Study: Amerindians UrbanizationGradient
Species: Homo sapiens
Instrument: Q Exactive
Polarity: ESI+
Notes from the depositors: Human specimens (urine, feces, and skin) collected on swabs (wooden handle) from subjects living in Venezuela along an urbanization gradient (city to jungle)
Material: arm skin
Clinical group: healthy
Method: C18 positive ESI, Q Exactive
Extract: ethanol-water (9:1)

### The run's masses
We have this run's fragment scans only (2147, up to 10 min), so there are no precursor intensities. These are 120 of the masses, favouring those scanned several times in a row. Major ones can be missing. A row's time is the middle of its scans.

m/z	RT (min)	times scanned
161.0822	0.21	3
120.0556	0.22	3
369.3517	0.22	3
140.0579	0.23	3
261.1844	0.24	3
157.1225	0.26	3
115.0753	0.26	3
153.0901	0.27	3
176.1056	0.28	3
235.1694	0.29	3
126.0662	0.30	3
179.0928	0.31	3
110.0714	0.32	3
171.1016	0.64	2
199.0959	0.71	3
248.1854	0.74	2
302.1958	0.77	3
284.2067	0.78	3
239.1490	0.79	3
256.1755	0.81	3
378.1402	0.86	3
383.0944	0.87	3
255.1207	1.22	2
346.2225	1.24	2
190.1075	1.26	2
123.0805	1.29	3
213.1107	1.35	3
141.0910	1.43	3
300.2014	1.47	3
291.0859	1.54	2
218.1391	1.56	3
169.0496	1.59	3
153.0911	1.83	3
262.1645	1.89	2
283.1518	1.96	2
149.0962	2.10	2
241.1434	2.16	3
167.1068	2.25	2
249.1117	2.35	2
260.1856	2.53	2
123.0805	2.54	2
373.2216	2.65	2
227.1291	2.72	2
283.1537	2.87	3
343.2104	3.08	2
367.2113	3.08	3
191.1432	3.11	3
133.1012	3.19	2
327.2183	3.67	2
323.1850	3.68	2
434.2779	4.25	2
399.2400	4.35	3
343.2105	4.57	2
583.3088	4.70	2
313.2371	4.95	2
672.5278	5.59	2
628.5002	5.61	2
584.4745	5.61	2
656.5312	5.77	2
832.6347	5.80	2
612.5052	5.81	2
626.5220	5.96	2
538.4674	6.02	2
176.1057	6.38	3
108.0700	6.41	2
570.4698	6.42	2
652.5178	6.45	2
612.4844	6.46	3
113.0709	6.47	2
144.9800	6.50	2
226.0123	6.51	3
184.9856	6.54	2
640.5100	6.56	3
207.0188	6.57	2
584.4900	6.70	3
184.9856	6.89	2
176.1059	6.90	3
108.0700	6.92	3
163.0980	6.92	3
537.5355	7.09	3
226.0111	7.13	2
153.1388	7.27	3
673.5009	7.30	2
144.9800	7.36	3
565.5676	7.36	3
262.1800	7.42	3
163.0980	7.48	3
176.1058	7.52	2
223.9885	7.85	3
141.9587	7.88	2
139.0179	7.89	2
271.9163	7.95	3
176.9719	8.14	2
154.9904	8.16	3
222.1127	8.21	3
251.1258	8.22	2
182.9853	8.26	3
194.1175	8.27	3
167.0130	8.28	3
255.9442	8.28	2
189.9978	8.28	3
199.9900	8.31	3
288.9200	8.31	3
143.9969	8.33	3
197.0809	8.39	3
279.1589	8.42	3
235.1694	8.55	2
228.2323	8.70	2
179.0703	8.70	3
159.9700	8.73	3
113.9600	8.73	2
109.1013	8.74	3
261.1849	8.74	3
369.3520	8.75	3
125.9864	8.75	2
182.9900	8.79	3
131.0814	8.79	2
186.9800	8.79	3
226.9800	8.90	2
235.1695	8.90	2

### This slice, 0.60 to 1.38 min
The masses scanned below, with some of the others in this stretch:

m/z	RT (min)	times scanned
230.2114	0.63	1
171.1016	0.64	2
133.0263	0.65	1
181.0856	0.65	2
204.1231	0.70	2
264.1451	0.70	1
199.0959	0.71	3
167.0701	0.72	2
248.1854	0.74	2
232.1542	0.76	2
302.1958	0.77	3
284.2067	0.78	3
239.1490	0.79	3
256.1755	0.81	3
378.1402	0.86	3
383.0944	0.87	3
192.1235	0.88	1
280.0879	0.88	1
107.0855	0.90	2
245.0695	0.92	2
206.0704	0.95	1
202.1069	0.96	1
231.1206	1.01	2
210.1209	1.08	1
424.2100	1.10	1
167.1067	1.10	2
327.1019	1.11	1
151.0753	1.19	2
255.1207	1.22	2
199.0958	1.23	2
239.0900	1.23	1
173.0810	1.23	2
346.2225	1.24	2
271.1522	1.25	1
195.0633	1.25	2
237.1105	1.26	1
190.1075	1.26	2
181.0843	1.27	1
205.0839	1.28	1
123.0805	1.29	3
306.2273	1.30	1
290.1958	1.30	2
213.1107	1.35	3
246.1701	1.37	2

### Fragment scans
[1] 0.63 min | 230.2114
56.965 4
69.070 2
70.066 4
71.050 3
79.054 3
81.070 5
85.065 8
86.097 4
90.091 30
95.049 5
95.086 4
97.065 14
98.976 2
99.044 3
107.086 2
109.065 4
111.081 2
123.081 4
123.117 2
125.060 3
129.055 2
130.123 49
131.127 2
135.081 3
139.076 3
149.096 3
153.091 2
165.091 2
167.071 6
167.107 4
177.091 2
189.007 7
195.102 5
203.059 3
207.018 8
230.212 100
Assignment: Likely formula C13H27NO2 ([M+H]+, ion C13H28NO2+). Confidence 0.83.
Annotated peaks:
- 230.212 precursor
- 130.123 C7H16NO+ (loss of C6H12O)
- 123.117 C9H15+
- 111.081 C7H11O+
- 109.065 C7H9O+
- 107.086 C8H11+
- 99.044 C5H7O2+
- 97.065 C6H9O+
- 95.086 C7H11+
- 95.049 C6H7O+
- 90.091 C4H12NO+ (loss of C9H16O)
- 86.097 C5H12N+ (loss of C8H16O2)
- 85.065 C5H9O+ (loss of C8H19NO)
- 81.070 C6H9+
- 79.054 C6H7+
- 71.050 C4H7O+ (loss of C9H21NO)
- 70.066 C4H8N+ (loss of C9H20O2)
- 69.070 C5H9+ (loss of C8H19NO2)

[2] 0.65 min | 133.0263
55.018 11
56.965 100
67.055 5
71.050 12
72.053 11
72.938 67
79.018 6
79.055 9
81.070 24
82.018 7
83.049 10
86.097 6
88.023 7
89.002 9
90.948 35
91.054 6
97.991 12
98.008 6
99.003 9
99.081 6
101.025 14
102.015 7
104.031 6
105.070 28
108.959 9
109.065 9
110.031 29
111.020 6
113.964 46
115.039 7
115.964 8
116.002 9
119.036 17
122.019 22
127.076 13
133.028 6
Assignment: Composition C6H6NaO2+; not identified further. Another ion of the same compound would help confirm this. Some main peaks are unassigned, so the spectrum may be mixed.

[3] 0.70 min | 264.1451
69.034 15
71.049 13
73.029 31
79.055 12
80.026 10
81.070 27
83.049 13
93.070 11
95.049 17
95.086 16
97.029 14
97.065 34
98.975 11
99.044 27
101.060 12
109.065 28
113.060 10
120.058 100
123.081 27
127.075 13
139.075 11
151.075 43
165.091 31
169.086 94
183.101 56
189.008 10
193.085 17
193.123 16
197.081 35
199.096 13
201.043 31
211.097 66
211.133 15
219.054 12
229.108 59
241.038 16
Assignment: Tentative composition C11H22NO6+. Another ion of the same compound would help confirm this. Confidence 0.59.
Annotated peaks:
- 229.108 C11H17O5+ (loss of H2O + NH3)
- 211.097 C11H15O4+ (loss of 2 H2O + NH3)
- 199.096 C10H15O4+
- 197.081 C10H13O4+
- 193.085 C11H13O3+
- 183.101 C10H15O3+
- 169.086 C9H13O3+
- 165.091 C10H13O2+
- 151.075 C9H11O2+
- 139.075 C8H11O2+
- 127.075 C7H11O2+ (loss of C4H11NO4)
- 120.058 C8H8O+•
- 113.060 C6H9O2+ (loss of C5H13NO4)
- 109.065 C7H9O+
- 101.060 C5H9O2+ (loss of C6H13NO4)
- 99.044 C5H7O2+ (loss of C6H15NO4)
- 97.065 C6H9O+ (loss of C5H13NO5)
- 97.029 C5H5O2+
- 95.086 C7H11+ (loss of C4H11NO6)
- 95.049 C6H7O+
- 93.070 C7H9+
- 83.049 C5H7O+ (loss of C6H15NO5)
- 81.070 C6H9+ (loss of C5H13NO6)
- 80.026 C5H4O+•
- 79.055 C6H7+
- 73.029 C3H5O2+ (loss of C8H17NO4)
- 71.049 C4H7O+ (loss of C7H15NO5)
- 69.034 C4H5O+ (loss of C7H17NO5)

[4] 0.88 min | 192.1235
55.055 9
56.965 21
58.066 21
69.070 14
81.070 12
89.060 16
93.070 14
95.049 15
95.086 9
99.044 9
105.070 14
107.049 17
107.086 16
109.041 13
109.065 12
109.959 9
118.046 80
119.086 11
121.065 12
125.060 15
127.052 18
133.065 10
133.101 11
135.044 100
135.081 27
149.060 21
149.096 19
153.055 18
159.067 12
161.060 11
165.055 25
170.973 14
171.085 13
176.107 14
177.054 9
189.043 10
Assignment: Tentative composition C8H18NO4+. Another ion of the same compound would help confirm this. Some main peaks are unassigned, so the spectrum may be mixed.

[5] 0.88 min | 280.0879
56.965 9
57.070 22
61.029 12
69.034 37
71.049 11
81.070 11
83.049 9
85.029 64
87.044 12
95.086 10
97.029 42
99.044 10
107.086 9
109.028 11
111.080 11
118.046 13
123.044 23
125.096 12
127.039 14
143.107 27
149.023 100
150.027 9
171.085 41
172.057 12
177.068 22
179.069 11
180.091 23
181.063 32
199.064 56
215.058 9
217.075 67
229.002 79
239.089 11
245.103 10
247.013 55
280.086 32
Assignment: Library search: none. No formula scored well. Fragments with one fitting formula: 71.049 C4H7O+, 69.034 C4H5O+, 61.029 C2H5O2+, 57.070 C4H9+.

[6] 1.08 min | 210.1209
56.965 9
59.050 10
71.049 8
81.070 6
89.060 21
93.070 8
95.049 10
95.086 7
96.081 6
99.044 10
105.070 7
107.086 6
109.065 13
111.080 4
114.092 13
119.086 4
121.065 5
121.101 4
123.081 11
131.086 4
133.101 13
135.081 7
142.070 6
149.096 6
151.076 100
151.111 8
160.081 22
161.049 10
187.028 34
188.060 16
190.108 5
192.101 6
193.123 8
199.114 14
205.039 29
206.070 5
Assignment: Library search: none. No formula scored well. Fragments with one fitting formula: 114.092 C6H12NO+, 96.081 C6H10N+, 89.060 C4H9O2+, 81.070 C6H9+, 71.049 C4H7O+, 59.050 C3H7O+. Commonly read as 89.060 (polyethylene glycol unit), though other structures fit.

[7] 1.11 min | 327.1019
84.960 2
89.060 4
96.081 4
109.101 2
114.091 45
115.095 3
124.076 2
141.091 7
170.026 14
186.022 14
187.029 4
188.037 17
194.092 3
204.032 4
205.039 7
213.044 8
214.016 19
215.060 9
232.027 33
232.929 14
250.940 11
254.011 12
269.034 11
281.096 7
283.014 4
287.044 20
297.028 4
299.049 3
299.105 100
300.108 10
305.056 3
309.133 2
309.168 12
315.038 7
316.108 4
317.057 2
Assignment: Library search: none. Tentative formulas, best first: C14H19N2O5S+ 0.20. Fragments with one fitting formula: 141.091 C8H13O2+.

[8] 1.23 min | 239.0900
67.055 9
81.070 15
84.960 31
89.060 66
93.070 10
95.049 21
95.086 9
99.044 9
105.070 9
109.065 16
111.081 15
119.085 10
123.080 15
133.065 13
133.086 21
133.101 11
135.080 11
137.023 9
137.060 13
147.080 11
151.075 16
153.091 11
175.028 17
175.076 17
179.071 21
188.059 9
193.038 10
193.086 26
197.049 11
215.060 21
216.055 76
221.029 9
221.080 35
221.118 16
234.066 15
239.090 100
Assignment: Likely formula C10H16O5 ([M+Na]+, ion C10H16NaO5+). A better scan would help confirm this. Confidence 0.86.
Annotated peaks:
- 239.090 precursor
- 221.080 C10H14NaO4+ (loss of H2O)
- 179.071 C10H11O3+
- 153.091 C9H13O2+ (loss of CH3NaO3)
- 151.075 C9H11O2+
- 147.080 C10H11O+
- 137.060 C8H9O2+
- 137.023 C7H5O3+
- 133.086 C6H13O3+ (loss of C4H3NaO2)
- 133.065 C9H9O+
- 119.085 C9H11+
- 111.081 C7H11O+ (loss of C3H5NaO4)
- 109.065 C7H9O+ (loss of C3H7NaO4)
- 105.070 C8H9+
- 99.044 C5H7O2+ (loss of C5H9NaO3)
- 95.086 C7H11+ (loss of C3H5NaO5)
- 95.049 C6H7O+ (loss of C4H9NaO4)
- 93.070 C7H9+ (loss of C3H7NaO5)
- 89.060 C4H9O2+ (loss of C6H7NaO3)
- 81.070 C6H9+ (loss of C4H7NaO5)
- 67.055 C5H7+ (loss of C5H9NaO5)

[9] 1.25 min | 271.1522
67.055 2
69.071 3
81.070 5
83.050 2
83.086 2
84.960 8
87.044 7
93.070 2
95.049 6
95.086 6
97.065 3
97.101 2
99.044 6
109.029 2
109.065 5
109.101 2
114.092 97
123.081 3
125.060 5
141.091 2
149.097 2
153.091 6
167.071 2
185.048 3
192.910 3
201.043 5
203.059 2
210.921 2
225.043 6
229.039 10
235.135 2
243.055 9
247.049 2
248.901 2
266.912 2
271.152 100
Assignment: Tentative composition C12H24NaO5+. A better scan would help confirm this.

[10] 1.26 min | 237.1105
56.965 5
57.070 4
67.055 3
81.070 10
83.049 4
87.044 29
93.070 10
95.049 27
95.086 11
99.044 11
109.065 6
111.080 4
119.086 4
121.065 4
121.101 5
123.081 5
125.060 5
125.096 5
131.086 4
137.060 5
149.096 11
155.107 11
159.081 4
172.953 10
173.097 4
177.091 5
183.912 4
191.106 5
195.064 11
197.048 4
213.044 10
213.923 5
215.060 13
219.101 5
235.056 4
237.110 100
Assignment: Tentative composition C11H18NaO4+. The call may need more than this one scan. Confidence 0.69.
Annotated peaks:
- 237.110 precursor
- 195.064 C8H12NaO4+ (loss of C3H6)
- 177.091 C11H13O2+
- 159.081 C11H11O+
- 155.107 C9H15O2+ (loss of C2H3NaO2)
- 149.096 C10H13O+
- 137.060 C8H9O2+
- 131.086 C10H11+
- 125.060 C7H9O2+ (loss of C4H9NaO2)
- 121.065 C8H9O+
- 119.086 C9H11+
- 111.080 C7H11O+ (loss of C4H7NaO3)
- 109.065 C7H9O+ (loss of C4H9NaO3)
- 99.044 C5H7O2+ (loss of C6H11NaO2)
- 95.086 C7H11+ (loss of C4H7NaO4)
- 95.049 C6H7O+ (loss of C5H11NaO3)
- 93.070 C7H9+ (loss of C4H9NaO4)
- 87.044 C4H7O2+ (loss of C7H11NaO2)
- 83.049 C5H7O+ (loss of C6H11NaO3)
- 81.070 C6H9+ (loss of C5H9NaO4)
- 67.055 C5H7+ (loss of C6H11NaO4)
- 57.070 C4H9+ (loss of C7H9NaO4)

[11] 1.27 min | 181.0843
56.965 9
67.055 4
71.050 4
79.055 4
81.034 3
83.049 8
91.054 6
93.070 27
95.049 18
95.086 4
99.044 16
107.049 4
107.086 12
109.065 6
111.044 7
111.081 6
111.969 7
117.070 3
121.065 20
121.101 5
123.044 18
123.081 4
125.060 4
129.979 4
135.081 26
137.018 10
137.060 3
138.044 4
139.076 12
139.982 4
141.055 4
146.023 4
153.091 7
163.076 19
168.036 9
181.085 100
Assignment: Tentative composition C8H14NaO3+. The call may need more than this one scan. Confidence 0.72.
Annotated peaks:
- 181.085 precursor
- 139.076 C8H11O2+
- 125.060 C7H9O2+
- 121.065 C8H9O+
- 111.081 C7H11O+ (loss of CH3NaO2)
- 111.044 C6H7O2+
- 109.065 C7H9O+
- 107.086 C8H11+
- 107.049 C7H7O+
- 99.044 C5H7O2+ (loss of C3H7NaO)
- 95.086 C7H11+ (loss of CH3NaO3)
- 95.049 C6H7O+
- 93.070 C7H9+
- 91.054 C7H7+
- 83.049 C5H7O+ (loss of C3H7NaO2)
- 81.034 C5H5O+
- 79.055 C6H7+
- 71.050 C4H7O+ (loss of C4H7NaO2)
- 67.055 C5H7+ (loss of C3H7NaO3)

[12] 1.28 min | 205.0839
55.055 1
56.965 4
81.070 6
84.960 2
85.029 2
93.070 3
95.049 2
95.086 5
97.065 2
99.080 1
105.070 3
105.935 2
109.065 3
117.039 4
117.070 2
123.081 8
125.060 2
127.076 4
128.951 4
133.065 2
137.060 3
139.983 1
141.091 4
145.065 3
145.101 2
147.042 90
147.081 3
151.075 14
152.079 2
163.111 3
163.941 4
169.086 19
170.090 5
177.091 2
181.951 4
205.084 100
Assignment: Tentative composition C10H14NaO3+. Confidence 0.78.
Annotated peaks:
- 205.084 precursor
- 169.086 C9H13O3+ (loss of CHNa)
- 151.075 C9H11O2+ (loss of CH3NaO)
- 147.042 C7H8NaO2+ (loss of C3H6O)
- 141.091 C8H13O2+ (loss of C2HNaO)
- 127.076 C7H11O2+ (loss of C3H3NaO)
- 95.086 C7H11+ (loss of C3H3NaO3)
- 81.070 C6H9+ (loss of C4H5NaO3)

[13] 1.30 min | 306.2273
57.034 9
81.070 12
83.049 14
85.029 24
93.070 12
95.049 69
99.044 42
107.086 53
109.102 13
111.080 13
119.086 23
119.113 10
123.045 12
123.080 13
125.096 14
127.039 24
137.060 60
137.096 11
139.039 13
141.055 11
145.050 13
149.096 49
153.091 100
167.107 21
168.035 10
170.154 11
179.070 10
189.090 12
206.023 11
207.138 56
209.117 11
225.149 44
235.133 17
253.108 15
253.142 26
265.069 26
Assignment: Tentative composition C15H32NO5+. A better scan would help confirm this. Confidence 0.75.
Annotated peaks:
- 225.149 C13H21O3+
- 207.138 C13H19O2+
- 170.154 C10H20NO+ (loss of C5H12O4)
- 167.107 C10H15O2+
- 153.091 C9H13O2+
- 149.096 C10H13O+
- 145.050 C6H9O4+
- 141.055 C7H9O3+
- 139.039 C7H7O3+
- 137.096 C9H13O+
- 137.060 C8H9O2+
- 127.039 C6H7O3+
- 123.045 C7H7O2+
- 119.086 C9H11+
- 111.080 C7H11O+
- 109.102 C8H13+
- 107.086 C8H11+
- 99.044 C5H7O2+
- 95.049 C6H7O+
- 93.070 C7H9+
- 85.029 C4H5O2+
- 83.049 C5H7O+
- 81.070 C6H9+
- 57.034 C3H5O+

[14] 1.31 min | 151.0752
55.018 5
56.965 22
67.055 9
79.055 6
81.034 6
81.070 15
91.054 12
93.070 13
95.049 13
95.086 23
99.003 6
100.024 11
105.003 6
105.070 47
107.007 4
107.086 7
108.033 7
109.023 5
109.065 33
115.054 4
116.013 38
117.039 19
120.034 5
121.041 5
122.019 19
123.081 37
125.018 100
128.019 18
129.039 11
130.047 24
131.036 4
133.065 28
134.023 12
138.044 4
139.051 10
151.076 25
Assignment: Composition C9H11O2+; not identified further. Some main peaks are unassigned, so the spectrum may be mixed.

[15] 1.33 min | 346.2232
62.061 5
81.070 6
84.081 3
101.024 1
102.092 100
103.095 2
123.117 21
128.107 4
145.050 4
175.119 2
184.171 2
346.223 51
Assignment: Likely formula C17H31NO6 ([M+H]+, ion C17H32NO6+). Confidence 0.99.
Chance of each structure for C17H31NO6 [M+H]+:
- CC1(C)CC(OC(=O)CCC(=O)OCCO)CC(C)(C)N1CCO (in silico): 16%
- CC1(C)CC(OCCOC(=O)CCC(=O)O)CC(C)(C)N1CCO (in silico): 5%
- something else: 79%
Annotated peaks:
- 346.223 precursor
- 145.050 C6H9O4+
- 128.107 C7H14NO+
- 123.117 C9H15+
- 102.092 C5H12NO+
- 81.070 C6H9+
- 62.061 C2H8NO+

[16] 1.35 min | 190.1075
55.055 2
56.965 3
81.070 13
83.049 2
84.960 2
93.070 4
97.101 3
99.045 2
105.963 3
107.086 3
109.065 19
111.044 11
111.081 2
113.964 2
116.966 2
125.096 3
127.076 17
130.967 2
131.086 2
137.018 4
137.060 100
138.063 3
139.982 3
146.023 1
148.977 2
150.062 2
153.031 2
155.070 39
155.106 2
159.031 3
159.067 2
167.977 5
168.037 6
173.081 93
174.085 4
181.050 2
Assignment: Composition C8H16NO4+; not identified further. Confidence 1.00.
Annotated peaks:
- 173.081 C8H13O4+ (loss of NH3)
- 155.070 C8H11O3+ (loss of H2O + NH3)
- 137.060 C8H9O2+ (loss of 2 H2O + NH3)
- 127.076 C7H11O2+ (loss of CH5NO2)
- 111.044 C6H7O2+
- 109.065 C7H9O+
- 93.070 C7H9+
- 81.070 C6H9+ (loss of C2H7NO4)

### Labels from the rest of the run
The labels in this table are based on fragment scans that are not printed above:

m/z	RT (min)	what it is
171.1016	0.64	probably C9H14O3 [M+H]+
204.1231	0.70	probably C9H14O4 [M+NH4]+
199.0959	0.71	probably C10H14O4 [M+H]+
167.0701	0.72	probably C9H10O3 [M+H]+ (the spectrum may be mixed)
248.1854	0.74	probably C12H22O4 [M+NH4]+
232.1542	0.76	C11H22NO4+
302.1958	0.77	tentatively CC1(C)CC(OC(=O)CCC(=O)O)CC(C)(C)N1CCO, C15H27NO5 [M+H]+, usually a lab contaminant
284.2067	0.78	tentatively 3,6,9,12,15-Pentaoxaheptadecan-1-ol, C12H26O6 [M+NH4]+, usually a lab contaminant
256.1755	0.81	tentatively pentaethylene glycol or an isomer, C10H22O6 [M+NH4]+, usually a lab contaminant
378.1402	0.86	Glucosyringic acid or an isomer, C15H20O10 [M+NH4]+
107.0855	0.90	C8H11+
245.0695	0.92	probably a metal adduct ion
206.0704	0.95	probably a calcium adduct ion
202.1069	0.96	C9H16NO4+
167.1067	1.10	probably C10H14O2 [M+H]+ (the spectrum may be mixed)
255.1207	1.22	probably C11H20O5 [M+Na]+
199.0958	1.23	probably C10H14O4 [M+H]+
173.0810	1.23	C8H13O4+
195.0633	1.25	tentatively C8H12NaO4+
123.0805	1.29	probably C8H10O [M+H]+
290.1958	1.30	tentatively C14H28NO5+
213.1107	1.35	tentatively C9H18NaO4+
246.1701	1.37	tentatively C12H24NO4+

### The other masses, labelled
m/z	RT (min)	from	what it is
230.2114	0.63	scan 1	probably C13H27NO2 [M+H]+
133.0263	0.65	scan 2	probably C6H6NaO2+ (the spectrum may be mixed)
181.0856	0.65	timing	probably [M+H-H2O]+ of the molecule that gives 199.0959 (C10H14O4)
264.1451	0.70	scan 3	tentatively C11H22NO6+
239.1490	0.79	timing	probably [M+H]+ of the molecule that gives 256.1755 (tentatively pentaethylene glycol or an isomer), usually a lab contaminant
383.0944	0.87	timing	probably [M+Na]+ of the molecule that gives 378.1402 (Glucosyringic acid or an isomer)
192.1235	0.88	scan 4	tentatively C8H18NO4+ (the spectrum may be mixed)
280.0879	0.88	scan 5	no label
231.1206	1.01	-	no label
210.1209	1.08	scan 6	no label
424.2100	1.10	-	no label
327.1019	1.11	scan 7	no label
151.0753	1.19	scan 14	probably C9H11O2+ (the spectrum may be mixed)
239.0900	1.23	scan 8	probably C10H16O5 [M+Na]+
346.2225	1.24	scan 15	probably C17H31NO6 [M+H]+
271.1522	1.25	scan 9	tentatively C12H24NaO5+
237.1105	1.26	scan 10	tentatively C11H18NaO4+
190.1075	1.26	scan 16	C8H16NO4+
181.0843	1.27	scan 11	tentatively C8H14NaO3+
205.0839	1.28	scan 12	tentatively C10H14NaO3+
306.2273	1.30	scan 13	tentatively C15H32NO5+

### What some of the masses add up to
- At 0.71 min, 2 masses probably come from one molecule, C10H14O4: 199.0959 [M+H]+ and 181.0856 [M+H-H2O]+.
- At 0.81 min, 2 masses probably come from one molecule, tentatively pentaethylene glycol or an isomer (C10H22O6), usually a lab contaminant: 256.1755 [M+NH4]+ and 239.1490 [M+H]+.
- At 0.86 min, 2 masses probably come from one molecule, Glucosyringic acid or an isomer (C15H20O10): 378.1402 [M+NH4]+ and 383.0944 [M+Na]+.